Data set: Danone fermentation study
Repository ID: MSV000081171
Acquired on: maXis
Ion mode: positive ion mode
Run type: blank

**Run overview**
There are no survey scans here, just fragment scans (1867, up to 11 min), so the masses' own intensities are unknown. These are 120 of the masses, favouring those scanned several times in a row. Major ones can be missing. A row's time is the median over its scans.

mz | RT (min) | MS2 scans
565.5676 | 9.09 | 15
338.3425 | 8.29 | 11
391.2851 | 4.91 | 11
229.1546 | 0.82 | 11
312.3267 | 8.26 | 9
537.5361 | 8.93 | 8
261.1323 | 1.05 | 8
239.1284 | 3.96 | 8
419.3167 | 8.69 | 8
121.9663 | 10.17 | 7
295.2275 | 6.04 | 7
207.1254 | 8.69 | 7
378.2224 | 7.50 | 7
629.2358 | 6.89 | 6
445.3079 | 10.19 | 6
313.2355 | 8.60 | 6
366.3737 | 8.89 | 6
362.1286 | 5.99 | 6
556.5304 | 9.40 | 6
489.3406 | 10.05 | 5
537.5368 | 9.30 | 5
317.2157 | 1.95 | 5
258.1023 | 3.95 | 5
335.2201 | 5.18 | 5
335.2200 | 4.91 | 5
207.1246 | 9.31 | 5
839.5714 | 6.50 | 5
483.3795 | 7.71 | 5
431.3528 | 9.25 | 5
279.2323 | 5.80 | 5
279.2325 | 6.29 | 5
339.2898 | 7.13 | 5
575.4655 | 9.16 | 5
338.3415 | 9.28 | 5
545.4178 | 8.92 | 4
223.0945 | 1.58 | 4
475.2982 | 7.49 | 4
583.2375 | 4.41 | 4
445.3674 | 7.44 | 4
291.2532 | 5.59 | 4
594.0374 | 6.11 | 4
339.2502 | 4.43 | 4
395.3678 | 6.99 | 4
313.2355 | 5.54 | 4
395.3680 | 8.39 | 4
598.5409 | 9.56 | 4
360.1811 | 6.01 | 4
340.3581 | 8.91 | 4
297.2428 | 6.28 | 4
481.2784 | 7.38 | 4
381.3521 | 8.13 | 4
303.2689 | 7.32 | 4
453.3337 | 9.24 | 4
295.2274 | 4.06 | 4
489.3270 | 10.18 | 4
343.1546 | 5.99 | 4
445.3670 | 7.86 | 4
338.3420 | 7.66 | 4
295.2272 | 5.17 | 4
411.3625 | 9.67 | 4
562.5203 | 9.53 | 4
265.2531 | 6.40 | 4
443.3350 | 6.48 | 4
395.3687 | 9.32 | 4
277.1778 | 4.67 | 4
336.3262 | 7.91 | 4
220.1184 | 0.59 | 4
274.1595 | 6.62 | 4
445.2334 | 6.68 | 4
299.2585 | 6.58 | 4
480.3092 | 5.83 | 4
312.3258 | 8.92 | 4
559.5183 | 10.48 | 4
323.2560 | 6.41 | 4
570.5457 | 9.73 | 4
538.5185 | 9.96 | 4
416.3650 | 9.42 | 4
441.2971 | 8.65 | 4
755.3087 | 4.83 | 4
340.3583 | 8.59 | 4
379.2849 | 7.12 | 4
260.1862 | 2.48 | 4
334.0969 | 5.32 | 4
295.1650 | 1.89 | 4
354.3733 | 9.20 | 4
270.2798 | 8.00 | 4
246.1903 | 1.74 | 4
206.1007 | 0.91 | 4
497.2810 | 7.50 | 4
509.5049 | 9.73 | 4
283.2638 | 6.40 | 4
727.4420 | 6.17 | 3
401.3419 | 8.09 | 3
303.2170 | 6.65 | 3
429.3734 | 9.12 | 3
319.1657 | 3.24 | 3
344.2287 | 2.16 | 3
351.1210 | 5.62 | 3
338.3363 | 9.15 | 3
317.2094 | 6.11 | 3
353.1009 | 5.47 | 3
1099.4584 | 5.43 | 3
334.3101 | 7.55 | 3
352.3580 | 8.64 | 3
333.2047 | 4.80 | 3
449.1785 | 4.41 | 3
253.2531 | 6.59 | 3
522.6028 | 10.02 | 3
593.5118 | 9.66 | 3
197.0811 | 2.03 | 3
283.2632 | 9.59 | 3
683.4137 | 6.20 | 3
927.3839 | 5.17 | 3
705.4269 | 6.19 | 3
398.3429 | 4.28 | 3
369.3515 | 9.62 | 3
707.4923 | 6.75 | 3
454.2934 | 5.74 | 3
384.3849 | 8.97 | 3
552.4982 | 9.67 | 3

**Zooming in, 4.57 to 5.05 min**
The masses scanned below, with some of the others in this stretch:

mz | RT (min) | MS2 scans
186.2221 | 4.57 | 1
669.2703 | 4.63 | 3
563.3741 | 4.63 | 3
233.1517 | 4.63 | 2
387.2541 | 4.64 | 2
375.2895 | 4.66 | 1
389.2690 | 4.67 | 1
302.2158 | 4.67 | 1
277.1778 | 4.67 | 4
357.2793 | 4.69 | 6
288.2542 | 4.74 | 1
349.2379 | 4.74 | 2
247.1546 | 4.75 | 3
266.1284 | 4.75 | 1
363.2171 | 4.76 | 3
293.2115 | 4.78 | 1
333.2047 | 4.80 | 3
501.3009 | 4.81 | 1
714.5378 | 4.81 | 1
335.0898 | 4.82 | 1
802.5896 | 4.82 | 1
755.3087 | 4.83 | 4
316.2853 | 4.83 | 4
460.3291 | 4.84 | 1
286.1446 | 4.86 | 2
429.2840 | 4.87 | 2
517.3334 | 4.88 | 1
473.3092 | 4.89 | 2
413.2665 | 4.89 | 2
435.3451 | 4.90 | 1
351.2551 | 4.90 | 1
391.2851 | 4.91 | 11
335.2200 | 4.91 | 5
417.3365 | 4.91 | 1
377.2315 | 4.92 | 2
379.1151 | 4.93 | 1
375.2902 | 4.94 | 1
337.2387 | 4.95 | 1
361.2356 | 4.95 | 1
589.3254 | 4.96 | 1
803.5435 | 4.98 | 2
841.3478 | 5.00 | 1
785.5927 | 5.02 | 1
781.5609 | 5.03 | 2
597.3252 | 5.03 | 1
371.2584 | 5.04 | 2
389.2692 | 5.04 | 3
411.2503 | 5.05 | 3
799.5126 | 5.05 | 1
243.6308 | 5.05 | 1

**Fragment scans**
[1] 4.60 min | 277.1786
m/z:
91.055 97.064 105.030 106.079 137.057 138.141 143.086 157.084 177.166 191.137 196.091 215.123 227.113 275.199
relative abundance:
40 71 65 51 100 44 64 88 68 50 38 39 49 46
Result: Small ions: 143.086 C11H11+, 91.055 C7H7+.

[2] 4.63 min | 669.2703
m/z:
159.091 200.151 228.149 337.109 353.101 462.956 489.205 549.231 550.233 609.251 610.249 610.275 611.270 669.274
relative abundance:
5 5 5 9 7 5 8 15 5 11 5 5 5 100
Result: Mass differences fit C2H4O2 to 609.251.

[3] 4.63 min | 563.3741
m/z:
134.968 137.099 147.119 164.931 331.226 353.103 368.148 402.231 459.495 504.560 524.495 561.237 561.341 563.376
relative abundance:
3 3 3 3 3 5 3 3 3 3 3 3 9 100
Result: Unknown.

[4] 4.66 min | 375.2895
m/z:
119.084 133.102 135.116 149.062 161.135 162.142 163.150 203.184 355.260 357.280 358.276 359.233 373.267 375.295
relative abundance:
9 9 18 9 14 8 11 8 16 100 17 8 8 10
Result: Composition C24H39O3+; not identified further. Class: Steroids and steroid derivatives.
Assigned peaks:
  m/z 133.102 C10H13+
  m/z 357.280 C24H37O2+ (loss of H2O)
  m/z 375.295 C24H39O3+ (precursor)

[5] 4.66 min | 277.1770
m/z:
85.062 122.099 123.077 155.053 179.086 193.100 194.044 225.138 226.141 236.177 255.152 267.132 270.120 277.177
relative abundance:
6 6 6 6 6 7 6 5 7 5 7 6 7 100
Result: Tentative composition C15H26NaO3+.

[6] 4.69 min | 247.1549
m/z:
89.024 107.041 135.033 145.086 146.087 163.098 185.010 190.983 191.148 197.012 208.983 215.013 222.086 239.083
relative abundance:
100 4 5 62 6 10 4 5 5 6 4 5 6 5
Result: Tentatively dibutyl (s)-malate, CCCCOC(=O)CC(O)C(=O)OCCCC (C12H22O5, [M+H]+). This scan alone may not settle the call.
Assigned peaks:
  m/z 89.024 C3H5O3+
  m/z 145.086 C7H13O3+
  m/z 163.098 C7H15O4+ (loss of C5H8O)
Possible structures for C12H22O5 [M+H]+ (probability):
  69% dibutyl (s)-malate, CCCCOC(=O)CC(O)C(=O)OCCCC
  31% not listed

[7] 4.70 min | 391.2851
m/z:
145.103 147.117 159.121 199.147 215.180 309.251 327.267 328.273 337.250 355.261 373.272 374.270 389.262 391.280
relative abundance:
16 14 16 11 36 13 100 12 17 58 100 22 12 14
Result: Composition C24H39O4+; not identified further. This scan alone may not settle the call.

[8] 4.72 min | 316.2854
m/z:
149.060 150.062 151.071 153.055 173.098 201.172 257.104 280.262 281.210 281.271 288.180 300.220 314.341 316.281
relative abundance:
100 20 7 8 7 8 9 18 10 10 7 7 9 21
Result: Tentative composition C18H38NO3+.

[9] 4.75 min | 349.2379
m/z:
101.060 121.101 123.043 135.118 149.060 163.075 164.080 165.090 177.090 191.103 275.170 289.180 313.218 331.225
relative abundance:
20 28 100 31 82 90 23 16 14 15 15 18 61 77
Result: Tentative composition C21H33O4+. This spectrum alone may not be enough to confirm it.

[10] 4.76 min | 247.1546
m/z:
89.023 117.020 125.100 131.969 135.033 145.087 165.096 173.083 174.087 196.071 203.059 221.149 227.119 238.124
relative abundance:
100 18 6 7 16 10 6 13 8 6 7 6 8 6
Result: Tentative composition C12H23O5+.
Assigned peaks:
  m/z 89.023 C3H5O3+
  m/z 145.087 C7H13O3+
Possible structures for C12H22O5 [M+H]+ (probability):
  19% butyl 2-(2-butoxy-2-oxoethoxy)acetate, CCCCOC(=O)COCC(=O)OCCCC
  10% dibutyl (s)-malate, CCCCOC(=O)CC(O)C(=O)OCCCC
  71% not listed

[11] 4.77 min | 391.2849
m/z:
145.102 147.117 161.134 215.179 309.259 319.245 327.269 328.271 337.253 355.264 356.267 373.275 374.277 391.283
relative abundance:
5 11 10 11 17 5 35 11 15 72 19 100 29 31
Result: Tentatively 12-Ketolithocholic acid, CC(CCC(=O)O)C1CCC2C3CCC4CC(O)CCC4(C)C3CC(=O)C12C (C24H38O4, [M+H]+). Class: Steroids and steroid derivatives.
Assigned peaks:
  m/z 145.102 C11H13+
  m/z 147.117 C11H15+
  m/z 161.134 C12H17+
  m/z 309.259 C23H33+
  m/z 327.269 C23H35O+ (loss of CH2O2 + H2O)
  m/z 337.253 C24H33O+ (loss of 3 H2O)
  m/z 355.264 C24H35O2+ (loss of 2 H2O)
  m/z 373.275 C24H37O3+ (loss of H2O)
  m/z 391.283 C24H39O4+ (precursor)
Possible structures for C24H38O4 [M+H]+ (probability):
  59% 12-Ketolithocholic acid, CC(CCC(=O)O)C1CCC2C3CCC4CC(O)CCC4(C)C3CC(=O)C12C
  7% CC(CCC(=O)O)C1CCC2C3CCC4CCCCC4(C)C3C(=O)C(O)C12C
  4% 3beta-Hydroxy-11-oxo-5beta-cholan-24-oic Acid, CC(CCC(=O)O)C1CCC2C3CCC4CC(O)CCC4(C)C3C(=O)CC12C
  4% 3a,7k-chenodeoxy-cholic-acid, CC(CCC(=O)O)C1CCC2C3C(=O)CC4CC(O)CCC4(C)C3CCC12C
  4% 7beta-Hydroxy-12-oxo-5beta-cholan-24-oic Acid, CC(CCC(=O)O)C1CCC2C3C(O)CC4CCCCC4(C)C3CC(=O)C12C
  22% not listed

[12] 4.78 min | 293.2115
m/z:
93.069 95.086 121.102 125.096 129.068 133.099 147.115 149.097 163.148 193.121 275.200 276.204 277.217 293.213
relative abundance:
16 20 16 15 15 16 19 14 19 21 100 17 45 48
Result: Composition C18H29O3+; not identified further.
Assigned peaks:
  m/z 93.069 C7H9+
  m/z 95.086 C7H11+
  m/z 121.102 C9H13+
  m/z 125.096 C8H13O+
  m/z 149.097 C10H13O+
  m/z 163.148 C12H19+
  m/z 275.200 C18H27O2+ (loss of H2O)
  m/z 293.213 C18H29O3+ (precursor)

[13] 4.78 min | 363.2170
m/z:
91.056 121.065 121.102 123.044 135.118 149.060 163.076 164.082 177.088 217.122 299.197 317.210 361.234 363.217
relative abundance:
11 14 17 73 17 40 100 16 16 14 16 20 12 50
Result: Composition C21H31O5+; not identified further.
Assigned peaks:
  m/z 121.065 C8H9O+
  m/z 121.102 C9H13+
  m/z 123.044 C7H7O2+
  m/z 135.118 C10H15+
  m/z 149.060 C9H9O2+
  m/z 163.076 C10H11O2+
  m/z 363.217 C21H31O5+ (precursor)

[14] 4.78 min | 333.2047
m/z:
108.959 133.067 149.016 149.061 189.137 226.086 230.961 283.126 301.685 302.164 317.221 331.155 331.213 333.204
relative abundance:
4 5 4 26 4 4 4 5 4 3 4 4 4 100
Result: Mass differences fit CH5N to 302.164.

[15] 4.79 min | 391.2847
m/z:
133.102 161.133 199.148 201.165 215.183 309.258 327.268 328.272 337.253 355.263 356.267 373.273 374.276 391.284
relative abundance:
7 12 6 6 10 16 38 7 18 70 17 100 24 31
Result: Tentatively 12-Ketolithocholic acid, CC(CCC(=O)O)C1CCC2C3CCC4CC(O)CCC4(C)C3CC(=O)C12C (C24H38O4, [M+H]+). Class: Steroids and steroid derivatives.
Assigned peaks:
  m/z 133.102 C10H13+
  m/z 161.133 C12H17+
  m/z 199.148 C15H19+
  m/z 201.165 C15H21+
  m/z 309.258 C23H33+
  m/z 337.253 C24H33O+ (loss of 3 H2O)
  m/z 355.263 C24H35O2+ (loss of 2 H2O)
  m/z 373.273 C24H37O3+ (loss of H2O)
  m/z 391.284 C24H39O4+ (precursor)
Possible structures for C24H38O4 [M+H]+ (probability):
  59% 12-Ketolithocholic acid, CC(CCC(=O)O)C1CCC2C3CCC4CC(O)CCC4(C)C3CC(=O)C12C
  7% CC(CCC(=O)O)C1CCC2C3CCC4CCCCC4(C)C3C(=O)C(O)C12C
  4% 3beta-Hydroxy-11-oxo-5beta-cholan-24-oic Acid, CC(CCC(=O)O)C1CCC2C3CCC4CC(O)CCC4(C)C3C(=O)CC12C
  4% 3a,7k-chenodeoxy-cholic-acid, CC(CCC(=O)O)C1CCC2C3C(=O)CC4CC(O)CCC4(C)C3CCC12C
  4% 7beta-Hydroxy-12-oxo-5beta-cholan-24-oic Acid, CC(CCC(=O)O)C1CCC2C3C(O)CC4CCCCC4(C)C3CC(=O)C12C
  22% not listed

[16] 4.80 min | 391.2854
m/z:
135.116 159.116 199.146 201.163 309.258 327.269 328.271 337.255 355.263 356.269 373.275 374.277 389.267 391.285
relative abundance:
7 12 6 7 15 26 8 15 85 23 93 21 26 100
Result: Composition C24H39O4+; not identified further. Class: Steroids and steroid derivatives.
Assigned peaks:
  m/z 309.258 C23H33+
  m/z 327.269 C23H35O+ (loss of CH2O2 + H2O)
  m/z 337.255 C24H33O+ (loss of 3 H2O)
  m/z 355.263 C24H35O2+ (loss of 2 H2O)
  m/z 373.275 C24H37O3+ (loss of H2O)
  m/z 391.285 C24H39O4+ (precursor)
Possible structures (probability):
  6% 3beta-Hydroxy-11-oxo-5beta-cholan-24-oic Acid, CC(CCC(=O)O)C1CCC2C3CCC4CC(O)CCC4(C)C3C(=O)CC12C as [M+H]+
  4% cholic acid, CC(CCC(=O)O)C1CCC2C3C(O)CC4CC(O)CCC4(C)C3CC(O)C12C as [M+H-H2O]+
  4% 3a,7k-chenodeoxy-cholic-acid, CC(CCC(=O)O)C1CCC2C3C(=O)CC4CC(O)CCC4(C)C3CCC12C as [M+H]+
  86% not listed

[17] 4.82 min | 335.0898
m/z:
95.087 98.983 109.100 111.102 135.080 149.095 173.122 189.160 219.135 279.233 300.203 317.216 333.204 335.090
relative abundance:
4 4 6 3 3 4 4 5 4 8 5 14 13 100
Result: Small ions: 95.087 C7H11+.

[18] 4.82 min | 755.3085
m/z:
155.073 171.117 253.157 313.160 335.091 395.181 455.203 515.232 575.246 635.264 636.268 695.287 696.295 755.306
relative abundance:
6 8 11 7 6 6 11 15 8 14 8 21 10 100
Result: Mass differences fit C2H4O2 to 695.287, C6H12O6 to 575.246. Small ions: 171.117 C13H15+. Candidate ion formulas, none certain: C31H51N2O19+, score 0.20.

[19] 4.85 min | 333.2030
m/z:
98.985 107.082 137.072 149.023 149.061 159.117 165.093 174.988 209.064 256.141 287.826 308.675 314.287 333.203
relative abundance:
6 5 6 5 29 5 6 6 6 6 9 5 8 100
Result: Small ions: 107.082 C3H11N2O2+.

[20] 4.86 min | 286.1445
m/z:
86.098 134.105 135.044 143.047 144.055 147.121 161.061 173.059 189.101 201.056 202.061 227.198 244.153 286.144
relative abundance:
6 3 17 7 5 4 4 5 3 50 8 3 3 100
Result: Tentatively Piperine, O=C(C=CC=Cc1ccc2c(c1)OCO2)N1CCCCC1 (C17H19NO3, [M+H]+). Class: Benzodioxoles.
Assigned peaks:
  m/z 86.098 C5H12N+
  m/z 135.044 C8H7O2+
  m/z 161.061 C10H9O2+
  m/z 201.056 C12H9O3+ (loss of C5H11N)
  m/z 286.144 C17H20NO3+ (precursor)
Possible structures for C17H19NO3 [M+H]+ (probability):
  58% Piperine, O=C(C=CC=Cc1ccc2c(c1)OCO2)N1CCCCC1
  4% CC1CCCN1C(=O)C=CC=Cc1ccc2c(c1)OCO2
  38% not listed

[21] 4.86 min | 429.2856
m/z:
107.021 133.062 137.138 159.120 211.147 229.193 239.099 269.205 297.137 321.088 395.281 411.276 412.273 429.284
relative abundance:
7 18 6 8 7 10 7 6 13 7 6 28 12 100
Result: Mass differences fit H2O to 411.276.

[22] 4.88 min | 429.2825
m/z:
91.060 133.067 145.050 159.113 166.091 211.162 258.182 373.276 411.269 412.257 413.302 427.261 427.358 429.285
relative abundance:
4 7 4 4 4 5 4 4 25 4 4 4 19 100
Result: Mass differences fit NH3 to 412.257.

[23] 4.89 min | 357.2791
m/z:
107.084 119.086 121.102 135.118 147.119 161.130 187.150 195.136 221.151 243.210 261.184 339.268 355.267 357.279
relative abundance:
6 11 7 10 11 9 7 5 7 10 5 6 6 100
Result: Composition C24H37O2+; not identified further.

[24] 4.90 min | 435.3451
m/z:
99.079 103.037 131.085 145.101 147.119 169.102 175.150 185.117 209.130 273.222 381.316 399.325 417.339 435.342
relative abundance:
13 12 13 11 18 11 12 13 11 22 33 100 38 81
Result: Mass differences fit 2 H2O to 399.325, 3 H2O to 381.316. Small ions: 169.102 C13H13+, 145.101 C11H13+, 131.085 C10H11+.

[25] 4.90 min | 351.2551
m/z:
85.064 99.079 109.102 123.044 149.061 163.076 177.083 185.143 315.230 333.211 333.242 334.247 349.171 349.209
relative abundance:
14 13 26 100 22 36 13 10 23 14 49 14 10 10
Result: Small ions: 109.102 C8H13+.

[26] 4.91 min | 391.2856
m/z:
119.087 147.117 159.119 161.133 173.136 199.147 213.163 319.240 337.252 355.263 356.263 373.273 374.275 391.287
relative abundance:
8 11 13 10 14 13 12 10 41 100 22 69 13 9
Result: Tentatively 12-Ketolithocholic acid, CC(CCC(=O)O)C1CCC2C3CCC4CC(O)CCC4(C)C3CC(=O)C12C (C24H38O4, [M+H]+). Class: Steroids and steroid derivatives. This scan alone may not settle the call.
Assigned peaks:
  m/z 147.117 C11H15+
  m/z 161.133 C12H17+
  m/z 355.263 C24H35O2+ (loss of 2 H2O)
  m/z 373.273 C24H37O3+ (loss of H2O)
  m/z 391.287 C24H39O4+ (precursor)
Possible structures for C24H38O4 [M+H]+ (probability):
  56% 12-Ketolithocholic acid, CC(CCC(=O)O)C1CCC2C3CCC4CC(O)CCC4(C)C3CC(=O)C12C
  6% CC(CCC(=O)O)C1CCC2C3CCC4CCCCC4(C)C3C(=O)C(O)C12C
  4% 3beta-Hydroxy-11-oxo-5beta-cholan-24-oic Acid, CC(CCC(=O)O)C1CCC2C3CCC4CC(O)CCC4(C)C3C(=O)CC12C
  3% 3a,7k-chenodeoxy-cholic-acid, CC(CCC(=O)O)C1CCC2C3C(=O)CC4CC(O)CCC4(C)C3CCC12C
  3% 7beta-Hydroxy-12-oxo-5beta-cholan-24-oic Acid, CC(CCC(=O)O)C1CCC2C3C(O)CC4CCCCC4(C)C3CC(=O)C12C
  28% not listed

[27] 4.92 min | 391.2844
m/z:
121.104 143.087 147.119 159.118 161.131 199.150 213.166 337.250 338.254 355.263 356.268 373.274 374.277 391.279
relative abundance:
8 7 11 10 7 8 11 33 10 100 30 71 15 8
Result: Tentatively 12-Ketolithocholic acid, CC(CCC(=O)O)C1CCC2C3CCC4CC(O)CCC4(C)C3CC(=O)C12C (C24H38O4, [M+H]+). This scan alone may not settle the call.
Assigned peaks:
  m/z 159.118 C12H15+
  m/z 199.150 C15H19+
  m/z 213.166 C16H21+
  m/z 355.263 C24H35O2+ (loss of 2 H2O)
  m/z 373.274 C24H37O3+ (loss of H2O)
Possible structures for C24H38O4 [M+H]+ (probability):
  56% 12-Ketolithocholic acid, CC(CCC(=O)O)C1CCC2C3CCC4CC(O)CCC4(C)C3CC(=O)C12C
  6% CC(CCC(=O)O)C1CCC2C3CCC4CCCCC4(C)C3C(=O)C(O)C12C
  4% 3beta-Hydroxy-11-oxo-5beta-cholan-24-oic Acid, CC(CCC(=O)O)C1CCC2C3CCC4CC(O)CCC4(C)C3C(=O)CC12C
  3% 3a,7k-chenodeoxy-cholic-acid, CC(CCC(=O)O)C1CCC2C3C(=O)CC4CC(O)CCC4(C)C3CCC12C
  3% 7beta-Hydroxy-12-oxo-5beta-cholan-24-oic Acid, CC(CCC(=O)O)C1CCC2C3C(O)CC4CCCCC4(C)C3CC(=O)C12C
  28% not listed

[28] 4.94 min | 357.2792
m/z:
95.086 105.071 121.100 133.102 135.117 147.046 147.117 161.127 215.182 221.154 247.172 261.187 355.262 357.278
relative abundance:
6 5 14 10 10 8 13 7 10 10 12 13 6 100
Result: Composition C24H37O2+; not identified further.

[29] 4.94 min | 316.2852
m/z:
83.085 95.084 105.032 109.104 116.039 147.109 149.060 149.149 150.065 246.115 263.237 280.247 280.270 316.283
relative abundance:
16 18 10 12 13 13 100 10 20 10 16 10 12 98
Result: Small ions: 83.085 C6H11+.

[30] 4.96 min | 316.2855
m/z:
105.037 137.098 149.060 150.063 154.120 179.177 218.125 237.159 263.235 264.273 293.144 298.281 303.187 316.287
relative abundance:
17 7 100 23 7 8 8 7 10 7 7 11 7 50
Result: Tentative composition C18H38NO3+.

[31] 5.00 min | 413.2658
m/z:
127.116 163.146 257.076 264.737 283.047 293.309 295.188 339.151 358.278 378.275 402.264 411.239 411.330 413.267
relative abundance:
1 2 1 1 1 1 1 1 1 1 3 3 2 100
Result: This mass peaks at the same time as that of scan 11, and together they fit one molecule, C24H38O4, as [M+H]+ there and [M+Na]+ here. That would make the ion C24H38NaO4+.

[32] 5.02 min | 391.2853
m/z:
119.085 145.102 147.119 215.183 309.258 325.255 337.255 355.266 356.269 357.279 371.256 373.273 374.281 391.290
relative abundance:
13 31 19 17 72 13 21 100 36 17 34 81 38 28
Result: Tentatively 12-Ketolithocholic acid, CC(CCC(=O)O)C1CCC2C3CCC4CC(O)CCC4(C)C3CC(=O)C12C (C24H38O4, [M+H]+).
Assigned peaks:
  m/z 145.102 C11H13+
  m/z 309.258 C23H33+
  m/z 325.255 C23H33O+
  m/z 337.255 C24H33O+ (loss of 3 H2O)
  m/z 355.266 C24H35O2+ (loss of 2 H2O)
  m/z 391.290 C24H39O4+ (precursor)
Possible structures for C24H38O4 [M+H]+ (probability):
  57% 12-Ketolithocholic acid, CC(CCC(=O)O)C1CCC2C3CCC4CC(O)CCC4(C)C3CC(=O)C12C
  7% CC(CCC(=O)O)C1CCC2C3CCC4CCCCC4(C)C3C(=O)C(O)C12C
  4% 3beta-Hydroxy-11-oxo-5beta-cholan-24-oic Acid, CC(CCC(=O)O)C1CCC2C3CCC4CC(O)CCC4(C)C3C(=O)CC12C
  4% 3a,7k-chenodeoxy-cholic-acid, CC(CCC(=O)O)C1CCC2C3C(=O)CC4CC(O)CCC4(C)C3CCC12C
  4% 7beta-Hydroxy-12-oxo-5beta-cholan-24-oic Acid, CC(CCC(=O)O)C1CCC2C3C(O)CC4CCCCC4(C)C3CC(=O)C12C
  24% not listed

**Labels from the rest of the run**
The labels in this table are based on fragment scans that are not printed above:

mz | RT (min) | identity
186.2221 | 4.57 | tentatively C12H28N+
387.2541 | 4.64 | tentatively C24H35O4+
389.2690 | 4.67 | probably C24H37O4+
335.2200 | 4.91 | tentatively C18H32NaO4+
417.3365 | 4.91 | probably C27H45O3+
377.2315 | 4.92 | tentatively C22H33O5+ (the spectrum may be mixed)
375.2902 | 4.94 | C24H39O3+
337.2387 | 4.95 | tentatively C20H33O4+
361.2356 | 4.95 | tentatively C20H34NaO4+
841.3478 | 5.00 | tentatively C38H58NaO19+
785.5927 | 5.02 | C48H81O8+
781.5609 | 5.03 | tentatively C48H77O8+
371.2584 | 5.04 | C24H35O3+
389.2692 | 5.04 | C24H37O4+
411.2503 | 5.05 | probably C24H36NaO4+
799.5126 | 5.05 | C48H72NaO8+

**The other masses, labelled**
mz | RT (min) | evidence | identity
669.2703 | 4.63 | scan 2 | not assigned
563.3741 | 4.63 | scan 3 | not assigned
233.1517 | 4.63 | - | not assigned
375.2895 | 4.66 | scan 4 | C24H39O3+
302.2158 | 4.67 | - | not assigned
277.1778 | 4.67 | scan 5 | tentatively C15H26NaO3+
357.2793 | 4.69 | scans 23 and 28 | probably C24H37O2+
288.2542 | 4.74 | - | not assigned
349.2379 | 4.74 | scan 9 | tentatively C21H33O4+
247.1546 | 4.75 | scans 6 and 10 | tentatively dibutyl (s)-malate, C12H22O5 [M+H]+, usually a lab contaminant
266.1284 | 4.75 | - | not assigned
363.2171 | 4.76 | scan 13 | C21H31O5+
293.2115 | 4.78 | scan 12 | C18H29O3+
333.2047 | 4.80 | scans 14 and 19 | not assigned
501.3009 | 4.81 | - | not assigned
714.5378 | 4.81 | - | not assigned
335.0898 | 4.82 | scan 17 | not assigned
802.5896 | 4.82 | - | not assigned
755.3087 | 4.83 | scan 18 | not assigned
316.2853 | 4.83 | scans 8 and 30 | tentatively C18H38NO3+
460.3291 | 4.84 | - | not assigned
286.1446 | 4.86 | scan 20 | tentatively Piperine, C17H19NO3 [M+H]+
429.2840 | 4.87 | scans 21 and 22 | not assigned
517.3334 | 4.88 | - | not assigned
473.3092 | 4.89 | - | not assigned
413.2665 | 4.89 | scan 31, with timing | probably [M+Na]+ of the molecule that gives 391.2851 (tentatively 12-Ketolithocholic acid)
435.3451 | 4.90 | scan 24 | not assigned
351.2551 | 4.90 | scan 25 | not assigned
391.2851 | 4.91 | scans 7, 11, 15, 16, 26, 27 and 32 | tentatively 12-Ketolithocholic acid, C24H38O4 [M+H]+
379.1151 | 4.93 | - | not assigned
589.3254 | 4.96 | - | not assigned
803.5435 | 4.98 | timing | probably [2M+Na]+ of the molecule that gives 391.2851 (tentatively 12-Ketolithocholic acid)
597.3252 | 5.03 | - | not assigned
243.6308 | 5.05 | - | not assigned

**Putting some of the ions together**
- At 4.91 min, 3 masses probably come from one molecule, tentatively 12-Ketolithocholic acid (C24H38O4): 391.2851 [M+H]+, 413.2665 [M+Na]+ and 803.5435 [2M+Na]+.